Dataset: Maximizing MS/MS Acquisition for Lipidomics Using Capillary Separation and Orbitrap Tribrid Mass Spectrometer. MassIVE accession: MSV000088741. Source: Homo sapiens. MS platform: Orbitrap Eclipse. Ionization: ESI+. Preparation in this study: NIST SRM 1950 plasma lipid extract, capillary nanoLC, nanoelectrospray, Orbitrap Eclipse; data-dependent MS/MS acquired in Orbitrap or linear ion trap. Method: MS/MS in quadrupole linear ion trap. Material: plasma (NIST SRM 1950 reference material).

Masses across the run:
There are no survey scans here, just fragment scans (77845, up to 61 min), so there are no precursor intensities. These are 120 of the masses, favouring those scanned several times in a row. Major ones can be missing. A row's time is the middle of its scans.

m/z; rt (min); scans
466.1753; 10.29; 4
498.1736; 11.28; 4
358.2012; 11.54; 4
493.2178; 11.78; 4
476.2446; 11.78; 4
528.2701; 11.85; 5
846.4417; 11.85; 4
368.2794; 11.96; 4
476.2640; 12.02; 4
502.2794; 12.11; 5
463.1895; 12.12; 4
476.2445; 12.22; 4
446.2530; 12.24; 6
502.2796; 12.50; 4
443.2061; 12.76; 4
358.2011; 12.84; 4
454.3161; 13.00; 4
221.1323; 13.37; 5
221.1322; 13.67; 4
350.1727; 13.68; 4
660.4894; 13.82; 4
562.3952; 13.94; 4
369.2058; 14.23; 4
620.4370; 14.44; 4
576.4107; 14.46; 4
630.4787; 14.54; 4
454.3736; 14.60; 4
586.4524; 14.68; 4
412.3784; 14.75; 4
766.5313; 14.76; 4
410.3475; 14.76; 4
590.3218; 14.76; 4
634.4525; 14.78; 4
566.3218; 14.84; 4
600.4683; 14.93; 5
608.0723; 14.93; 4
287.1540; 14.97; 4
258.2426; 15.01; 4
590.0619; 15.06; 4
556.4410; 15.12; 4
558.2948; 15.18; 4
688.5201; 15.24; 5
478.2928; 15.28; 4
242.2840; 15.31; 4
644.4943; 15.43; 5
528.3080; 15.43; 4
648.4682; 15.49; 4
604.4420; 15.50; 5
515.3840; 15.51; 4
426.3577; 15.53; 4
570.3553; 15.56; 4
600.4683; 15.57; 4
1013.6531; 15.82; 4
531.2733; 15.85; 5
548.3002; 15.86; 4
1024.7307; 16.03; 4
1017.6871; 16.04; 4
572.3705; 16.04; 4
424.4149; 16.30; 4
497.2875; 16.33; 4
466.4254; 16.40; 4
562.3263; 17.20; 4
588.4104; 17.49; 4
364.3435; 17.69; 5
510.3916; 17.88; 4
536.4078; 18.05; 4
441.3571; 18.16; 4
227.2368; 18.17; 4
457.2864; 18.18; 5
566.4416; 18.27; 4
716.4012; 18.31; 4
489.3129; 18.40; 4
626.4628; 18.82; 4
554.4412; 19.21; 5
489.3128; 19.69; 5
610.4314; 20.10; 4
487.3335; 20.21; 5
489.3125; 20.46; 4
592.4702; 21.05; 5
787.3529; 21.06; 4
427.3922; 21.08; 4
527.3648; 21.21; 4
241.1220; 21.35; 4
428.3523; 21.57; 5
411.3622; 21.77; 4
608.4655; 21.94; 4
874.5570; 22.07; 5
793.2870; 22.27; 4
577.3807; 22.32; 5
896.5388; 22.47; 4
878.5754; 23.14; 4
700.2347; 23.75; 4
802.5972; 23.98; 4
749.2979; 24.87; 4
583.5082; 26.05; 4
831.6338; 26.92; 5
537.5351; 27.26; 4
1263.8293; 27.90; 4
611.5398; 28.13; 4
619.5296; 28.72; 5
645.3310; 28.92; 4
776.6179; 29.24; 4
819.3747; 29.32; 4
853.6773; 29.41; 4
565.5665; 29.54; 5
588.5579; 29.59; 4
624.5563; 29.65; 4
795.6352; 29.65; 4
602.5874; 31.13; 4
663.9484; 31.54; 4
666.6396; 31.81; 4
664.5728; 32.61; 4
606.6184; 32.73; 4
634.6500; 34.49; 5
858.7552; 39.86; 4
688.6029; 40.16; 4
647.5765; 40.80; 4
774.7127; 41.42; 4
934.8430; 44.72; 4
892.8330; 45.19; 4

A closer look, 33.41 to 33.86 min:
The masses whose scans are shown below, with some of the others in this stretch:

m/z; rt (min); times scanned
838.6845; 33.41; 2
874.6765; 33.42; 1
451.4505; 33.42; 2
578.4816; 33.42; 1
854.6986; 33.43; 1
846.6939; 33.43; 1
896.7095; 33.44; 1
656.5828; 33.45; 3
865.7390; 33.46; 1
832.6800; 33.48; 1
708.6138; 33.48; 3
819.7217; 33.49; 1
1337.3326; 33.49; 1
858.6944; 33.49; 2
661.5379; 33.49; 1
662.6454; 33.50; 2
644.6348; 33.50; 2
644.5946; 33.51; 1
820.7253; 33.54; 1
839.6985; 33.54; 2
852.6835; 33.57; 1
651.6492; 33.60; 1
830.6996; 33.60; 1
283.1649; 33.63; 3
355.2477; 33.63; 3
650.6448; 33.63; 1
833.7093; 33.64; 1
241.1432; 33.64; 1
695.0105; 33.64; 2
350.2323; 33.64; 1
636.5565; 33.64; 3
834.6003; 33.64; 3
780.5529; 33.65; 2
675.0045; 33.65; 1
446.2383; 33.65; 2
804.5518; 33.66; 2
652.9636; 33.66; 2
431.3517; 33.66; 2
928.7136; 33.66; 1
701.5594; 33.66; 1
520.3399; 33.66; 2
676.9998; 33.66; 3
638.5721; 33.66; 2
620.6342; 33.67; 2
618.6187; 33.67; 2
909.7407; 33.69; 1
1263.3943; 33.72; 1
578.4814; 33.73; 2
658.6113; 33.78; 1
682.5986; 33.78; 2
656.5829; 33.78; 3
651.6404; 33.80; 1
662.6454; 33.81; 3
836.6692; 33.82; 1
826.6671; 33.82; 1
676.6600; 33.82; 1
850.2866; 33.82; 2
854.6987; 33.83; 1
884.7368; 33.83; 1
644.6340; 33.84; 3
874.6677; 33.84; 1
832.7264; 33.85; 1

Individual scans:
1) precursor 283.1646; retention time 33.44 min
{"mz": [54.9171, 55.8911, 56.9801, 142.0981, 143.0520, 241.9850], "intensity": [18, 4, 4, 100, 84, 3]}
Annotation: Tentative composition C14H23N2O4+. A better scan would help confirm this. Some main peaks are unassigned, so the spectrum may be mixed.

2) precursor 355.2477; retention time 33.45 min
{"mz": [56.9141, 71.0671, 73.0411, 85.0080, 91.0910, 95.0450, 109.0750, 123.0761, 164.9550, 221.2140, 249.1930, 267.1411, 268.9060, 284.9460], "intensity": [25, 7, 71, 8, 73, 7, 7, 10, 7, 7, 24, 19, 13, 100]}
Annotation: Likely siloxane background ion. A better scan would help confirm this. (p = 0.93)

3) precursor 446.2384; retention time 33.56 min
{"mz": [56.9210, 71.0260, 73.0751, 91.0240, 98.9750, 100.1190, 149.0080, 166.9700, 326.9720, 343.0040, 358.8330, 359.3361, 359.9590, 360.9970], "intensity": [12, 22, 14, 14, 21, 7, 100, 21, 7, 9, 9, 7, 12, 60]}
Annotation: Tentative composition C21H36NO9+. Some main peaks are unassigned, so the spectrum may be mixed.

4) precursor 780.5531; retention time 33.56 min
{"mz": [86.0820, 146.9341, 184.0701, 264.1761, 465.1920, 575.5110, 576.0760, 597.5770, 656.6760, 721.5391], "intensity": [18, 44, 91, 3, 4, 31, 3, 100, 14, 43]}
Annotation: The ion is C44H79NO8P+.

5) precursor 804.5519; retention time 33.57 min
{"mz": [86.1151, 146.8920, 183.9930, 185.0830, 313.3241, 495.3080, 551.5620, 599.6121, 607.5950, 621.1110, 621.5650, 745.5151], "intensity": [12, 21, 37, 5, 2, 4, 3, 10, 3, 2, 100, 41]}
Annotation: C44H80NNaO8P+; most likely C44H80NO8P as [M+Na]+. No structure assigned. (p = 0.88). Likely class: Glycerophospholipids. A better scan would help confirm this.
Annotated peaks:
  745.5151 C44H74O7P+
  599.6121 C42H79O+

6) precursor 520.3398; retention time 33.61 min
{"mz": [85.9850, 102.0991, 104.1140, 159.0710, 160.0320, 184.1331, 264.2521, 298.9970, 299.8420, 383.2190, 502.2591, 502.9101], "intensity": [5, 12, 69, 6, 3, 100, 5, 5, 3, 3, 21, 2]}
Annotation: Tentative composition C26H51NO7P+.

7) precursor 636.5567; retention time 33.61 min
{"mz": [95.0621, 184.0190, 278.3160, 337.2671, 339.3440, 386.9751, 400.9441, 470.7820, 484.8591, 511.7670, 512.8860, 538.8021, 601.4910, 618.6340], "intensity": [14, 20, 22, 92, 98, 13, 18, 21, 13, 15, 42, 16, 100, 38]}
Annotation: Tentative composition C39H74NO5+. Some main peaks are unassigned, so the spectrum may be mixed.

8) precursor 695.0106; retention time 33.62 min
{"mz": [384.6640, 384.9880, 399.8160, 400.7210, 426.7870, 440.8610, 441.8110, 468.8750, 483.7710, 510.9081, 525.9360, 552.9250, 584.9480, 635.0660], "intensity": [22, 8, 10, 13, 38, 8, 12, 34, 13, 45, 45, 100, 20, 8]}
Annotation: Likely inorganic or metal-containing ion. (p = 0.65)

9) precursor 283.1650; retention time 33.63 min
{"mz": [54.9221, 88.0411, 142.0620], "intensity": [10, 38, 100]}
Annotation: Tentative composition C14H23N2O4+. A better scan would help confirm this. (p = 0.73).
Possible structures for C7H11NO2 [2M+H]+ (probability):
  24% 1-morpholin-4-ylprop-2-en-1-one, C=CC(=O)N1CCOCC1
  76% other

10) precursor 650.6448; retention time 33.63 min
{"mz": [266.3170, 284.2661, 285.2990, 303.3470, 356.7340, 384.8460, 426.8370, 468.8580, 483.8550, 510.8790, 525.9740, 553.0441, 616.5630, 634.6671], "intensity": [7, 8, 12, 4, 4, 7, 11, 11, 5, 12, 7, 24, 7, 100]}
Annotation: Tentative composition C42H84NO3+. A better scan would help confirm this. Some main peaks are unassigned, so the spectrum may be mixed.

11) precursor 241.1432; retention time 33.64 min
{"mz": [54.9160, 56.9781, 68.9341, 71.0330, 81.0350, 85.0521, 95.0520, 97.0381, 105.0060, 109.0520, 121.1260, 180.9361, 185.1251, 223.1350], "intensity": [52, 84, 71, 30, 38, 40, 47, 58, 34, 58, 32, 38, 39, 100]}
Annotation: Unassigned.

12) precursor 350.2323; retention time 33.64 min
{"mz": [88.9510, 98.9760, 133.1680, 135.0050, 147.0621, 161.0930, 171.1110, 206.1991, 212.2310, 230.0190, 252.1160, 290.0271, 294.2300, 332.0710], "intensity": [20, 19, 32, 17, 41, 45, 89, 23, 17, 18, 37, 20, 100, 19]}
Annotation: Tentative composition C20H32NO4+. Some main peaks are unassigned, so the spectrum may be mixed.

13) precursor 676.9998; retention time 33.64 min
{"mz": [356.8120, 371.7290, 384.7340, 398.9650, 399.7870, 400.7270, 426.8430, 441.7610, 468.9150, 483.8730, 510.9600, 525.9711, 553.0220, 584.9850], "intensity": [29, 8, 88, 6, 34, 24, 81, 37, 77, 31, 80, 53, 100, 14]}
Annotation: Likely inorganic or metal-containing ion. (p = 0.65)

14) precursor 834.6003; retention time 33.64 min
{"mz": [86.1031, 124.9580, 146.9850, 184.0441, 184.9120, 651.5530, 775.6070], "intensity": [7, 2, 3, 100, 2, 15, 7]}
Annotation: Tentative composition C48H85NO8P+.

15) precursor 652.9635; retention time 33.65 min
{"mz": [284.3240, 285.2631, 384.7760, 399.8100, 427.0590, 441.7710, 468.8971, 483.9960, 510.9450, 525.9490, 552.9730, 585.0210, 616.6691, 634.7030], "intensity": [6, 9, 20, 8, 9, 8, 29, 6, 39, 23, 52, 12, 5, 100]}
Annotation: Likely inorganic or metal-containing ion. (p = 0.65)

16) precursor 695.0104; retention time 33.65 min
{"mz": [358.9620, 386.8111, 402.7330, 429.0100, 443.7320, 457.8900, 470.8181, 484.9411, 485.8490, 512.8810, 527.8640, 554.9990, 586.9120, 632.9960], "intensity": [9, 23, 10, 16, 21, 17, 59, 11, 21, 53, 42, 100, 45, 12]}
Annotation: Likely inorganic or metal-containing ion. (p = 0.65)

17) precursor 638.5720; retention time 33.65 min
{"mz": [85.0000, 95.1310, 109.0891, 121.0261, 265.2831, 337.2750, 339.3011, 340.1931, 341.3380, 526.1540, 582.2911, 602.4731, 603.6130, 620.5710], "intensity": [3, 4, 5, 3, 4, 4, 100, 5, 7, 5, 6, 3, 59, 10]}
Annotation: Tentative composition C39H76NO5+. Some main peaks are unassigned, so the spectrum may be mixed.

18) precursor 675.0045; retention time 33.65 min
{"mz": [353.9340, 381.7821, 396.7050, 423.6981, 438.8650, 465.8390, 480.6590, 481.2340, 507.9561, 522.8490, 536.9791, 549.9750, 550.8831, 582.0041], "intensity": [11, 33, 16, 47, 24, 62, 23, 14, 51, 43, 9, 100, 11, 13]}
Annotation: Likely inorganic or metal-containing ion. (p = 0.65)

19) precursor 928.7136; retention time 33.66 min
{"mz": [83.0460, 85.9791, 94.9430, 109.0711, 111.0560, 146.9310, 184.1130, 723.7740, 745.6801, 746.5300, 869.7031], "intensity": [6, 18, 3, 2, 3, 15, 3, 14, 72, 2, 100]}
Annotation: Tentative composition C54H100NNaO7P+. This ion alone may not settle the call.

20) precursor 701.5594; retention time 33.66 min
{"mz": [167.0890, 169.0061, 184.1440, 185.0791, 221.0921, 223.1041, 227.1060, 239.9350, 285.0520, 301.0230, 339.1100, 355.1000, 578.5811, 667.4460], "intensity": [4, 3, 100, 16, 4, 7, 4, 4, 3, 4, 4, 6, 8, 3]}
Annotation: Tentative composition C39H78N2O6P+. A better scan would help confirm this.

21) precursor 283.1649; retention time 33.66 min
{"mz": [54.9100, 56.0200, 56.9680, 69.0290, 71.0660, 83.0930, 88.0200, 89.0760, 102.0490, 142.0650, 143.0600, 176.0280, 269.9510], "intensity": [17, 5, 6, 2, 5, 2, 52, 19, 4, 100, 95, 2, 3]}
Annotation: Tentative composition C14H23N2O4+. A better scan would help confirm this. (p = 0.72).
Annotated peaks:
  143.0600 C9H7N2+
  142.0650 C10H8N+
Possible structures for C7H11NO2 [2M+H]+ (probability):
  24% 1-morpholin-4-ylprop-2-en-1-one, C=CC(=O)N1CCOCC1
  76% other

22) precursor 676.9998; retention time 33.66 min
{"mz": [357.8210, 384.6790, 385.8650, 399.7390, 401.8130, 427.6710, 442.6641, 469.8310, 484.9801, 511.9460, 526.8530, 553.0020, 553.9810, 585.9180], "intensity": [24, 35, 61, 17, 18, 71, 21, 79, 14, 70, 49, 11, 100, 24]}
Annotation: Likely inorganic or metal-containing ion. (p = 0.65)

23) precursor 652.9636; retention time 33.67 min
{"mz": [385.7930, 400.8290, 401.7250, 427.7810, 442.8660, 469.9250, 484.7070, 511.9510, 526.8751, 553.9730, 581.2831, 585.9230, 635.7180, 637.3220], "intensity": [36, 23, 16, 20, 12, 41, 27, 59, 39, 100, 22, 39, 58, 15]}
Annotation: Likely inorganic or metal-containing ion. (p = 0.65)

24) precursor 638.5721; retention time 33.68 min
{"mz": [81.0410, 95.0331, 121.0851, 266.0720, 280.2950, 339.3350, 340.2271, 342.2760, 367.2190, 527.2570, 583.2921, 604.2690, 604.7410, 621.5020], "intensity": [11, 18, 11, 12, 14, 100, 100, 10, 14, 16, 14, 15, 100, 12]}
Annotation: Tentative composition C39H76NO5+. Some main peaks are unassigned, so the spectrum may be mixed.

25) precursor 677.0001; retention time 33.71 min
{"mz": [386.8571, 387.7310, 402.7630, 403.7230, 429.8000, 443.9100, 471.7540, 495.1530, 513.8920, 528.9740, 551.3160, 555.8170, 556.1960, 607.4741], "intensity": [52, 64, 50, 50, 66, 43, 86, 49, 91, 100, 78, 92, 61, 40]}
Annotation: Likely inorganic or metal-containing ion. (p = 0.65)

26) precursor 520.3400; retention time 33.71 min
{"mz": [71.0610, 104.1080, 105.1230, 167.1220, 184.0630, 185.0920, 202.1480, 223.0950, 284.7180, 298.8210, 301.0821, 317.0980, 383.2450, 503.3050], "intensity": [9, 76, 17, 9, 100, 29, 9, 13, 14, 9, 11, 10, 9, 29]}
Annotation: Tentative composition C26H51NO7P+. A better scan would help confirm this.

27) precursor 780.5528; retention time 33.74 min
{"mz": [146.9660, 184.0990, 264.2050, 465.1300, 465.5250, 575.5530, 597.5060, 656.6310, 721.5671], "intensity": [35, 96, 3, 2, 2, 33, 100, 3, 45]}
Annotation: Tentative composition C44H79NO8P+. A better scan would help confirm this.

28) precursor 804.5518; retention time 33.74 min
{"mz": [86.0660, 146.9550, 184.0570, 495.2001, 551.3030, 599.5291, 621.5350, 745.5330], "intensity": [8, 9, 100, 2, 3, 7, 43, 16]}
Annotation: Tentative composition C44H80NNaO8P+. (p = 0.61).
Annotated peaks:
  184.0570 C6H11NNaO4+

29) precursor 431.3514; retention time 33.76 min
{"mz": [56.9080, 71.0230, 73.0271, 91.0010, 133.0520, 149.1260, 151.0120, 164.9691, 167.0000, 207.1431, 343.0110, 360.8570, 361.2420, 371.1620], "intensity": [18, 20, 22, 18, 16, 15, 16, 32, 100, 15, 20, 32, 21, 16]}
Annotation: Tentative composition C28H47O3+. A better scan would help confirm this. Some main peaks are unassigned, so the spectrum may be mixed.

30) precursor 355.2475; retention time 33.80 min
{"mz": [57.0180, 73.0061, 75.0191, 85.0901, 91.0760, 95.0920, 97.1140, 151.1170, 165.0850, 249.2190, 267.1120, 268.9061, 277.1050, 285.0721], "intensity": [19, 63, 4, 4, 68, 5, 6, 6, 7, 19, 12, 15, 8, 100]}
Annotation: Tentative composition C20H35O5+. This ion alone may not settle the call.

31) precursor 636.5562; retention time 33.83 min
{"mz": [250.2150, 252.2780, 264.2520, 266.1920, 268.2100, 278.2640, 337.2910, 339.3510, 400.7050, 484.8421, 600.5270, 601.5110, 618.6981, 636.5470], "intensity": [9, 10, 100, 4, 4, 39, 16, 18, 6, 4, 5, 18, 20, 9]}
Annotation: Tentative composition C39H74NO5+. Some main peaks are unassigned, so the spectrum may be mixed.

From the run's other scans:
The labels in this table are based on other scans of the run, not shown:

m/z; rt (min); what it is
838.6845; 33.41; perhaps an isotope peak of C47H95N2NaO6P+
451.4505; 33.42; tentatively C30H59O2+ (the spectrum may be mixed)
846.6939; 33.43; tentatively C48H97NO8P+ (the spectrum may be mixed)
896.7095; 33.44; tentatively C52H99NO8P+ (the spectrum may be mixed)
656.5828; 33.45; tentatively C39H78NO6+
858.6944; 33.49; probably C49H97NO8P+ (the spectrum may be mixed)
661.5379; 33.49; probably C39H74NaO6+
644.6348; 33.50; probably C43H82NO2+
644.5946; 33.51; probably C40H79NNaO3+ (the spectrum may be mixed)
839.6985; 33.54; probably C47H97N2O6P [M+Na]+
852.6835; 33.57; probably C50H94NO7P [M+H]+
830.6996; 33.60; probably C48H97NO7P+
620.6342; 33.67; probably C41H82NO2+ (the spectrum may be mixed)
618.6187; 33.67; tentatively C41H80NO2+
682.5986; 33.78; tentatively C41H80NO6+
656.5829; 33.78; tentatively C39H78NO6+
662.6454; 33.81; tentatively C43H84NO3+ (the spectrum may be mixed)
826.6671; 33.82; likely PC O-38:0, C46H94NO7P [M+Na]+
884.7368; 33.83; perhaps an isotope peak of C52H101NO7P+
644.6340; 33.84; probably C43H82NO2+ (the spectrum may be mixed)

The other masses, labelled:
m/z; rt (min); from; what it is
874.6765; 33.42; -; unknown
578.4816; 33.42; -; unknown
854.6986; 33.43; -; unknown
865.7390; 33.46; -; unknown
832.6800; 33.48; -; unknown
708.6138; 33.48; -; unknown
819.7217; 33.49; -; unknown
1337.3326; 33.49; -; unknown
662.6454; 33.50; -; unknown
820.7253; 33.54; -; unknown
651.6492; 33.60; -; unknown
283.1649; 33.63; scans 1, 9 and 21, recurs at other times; tentatively C14H23N2O4+ (the spectrum may be mixed) (perhaps background, or a peak's tail)
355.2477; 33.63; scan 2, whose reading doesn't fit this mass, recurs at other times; unknown (perhaps background, or a peak's tail)
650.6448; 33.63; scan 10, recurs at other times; tentatively C42H84NO3+ (the spectrum may be mixed) (perhaps background, or a peak's tail)
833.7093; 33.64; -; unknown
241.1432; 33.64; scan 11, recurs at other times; unknown (perhaps background, or a peak's tail)
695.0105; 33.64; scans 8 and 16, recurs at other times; probably an inorganic or metal-containing ion (perhaps background, or a peak's tail)
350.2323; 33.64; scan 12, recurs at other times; tentatively C20H32NO4+ (the spectrum may be mixed) (perhaps background, or a peak's tail)
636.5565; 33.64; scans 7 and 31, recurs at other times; tentatively C39H74NO5+ (the spectrum may be mixed) (perhaps background, or a peak's tail)
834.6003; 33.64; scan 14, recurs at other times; tentatively C48H85NO8P+ (perhaps background, or a peak's tail)
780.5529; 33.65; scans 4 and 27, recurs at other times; probably C44H79NO8P+ (perhaps background, or a peak's tail)
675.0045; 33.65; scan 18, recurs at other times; probably an inorganic or metal-containing ion (perhaps background, or a peak's tail)
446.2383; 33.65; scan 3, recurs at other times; tentatively C21H36NO9+ (the spectrum may be mixed) (perhaps background, or a peak's tail)
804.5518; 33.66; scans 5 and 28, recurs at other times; probably C44H80NO8P [M+Na]+ (perhaps background, or a peak's tail)
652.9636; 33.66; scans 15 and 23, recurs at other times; probably an inorganic or metal-containing ion (perhaps background, or a peak's tail)
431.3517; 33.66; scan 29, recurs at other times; tentatively C28H47O3+ (the spectrum may be mixed) (perhaps background, or a peak's tail)
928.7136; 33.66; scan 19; tentatively C54H100NNaO7P+
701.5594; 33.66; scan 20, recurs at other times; tentatively C39H78N2O6P+ (perhaps background, or a peak's tail)
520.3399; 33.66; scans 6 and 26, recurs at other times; tentatively C26H51NO7P+ (perhaps background, or a peak's tail)
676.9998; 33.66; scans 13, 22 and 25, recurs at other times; probably an inorganic or metal-containing ion (perhaps background, or a peak's tail)
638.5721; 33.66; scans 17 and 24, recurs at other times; tentatively C39H76NO5+ (the spectrum may be mixed) (perhaps background, or a peak's tail)
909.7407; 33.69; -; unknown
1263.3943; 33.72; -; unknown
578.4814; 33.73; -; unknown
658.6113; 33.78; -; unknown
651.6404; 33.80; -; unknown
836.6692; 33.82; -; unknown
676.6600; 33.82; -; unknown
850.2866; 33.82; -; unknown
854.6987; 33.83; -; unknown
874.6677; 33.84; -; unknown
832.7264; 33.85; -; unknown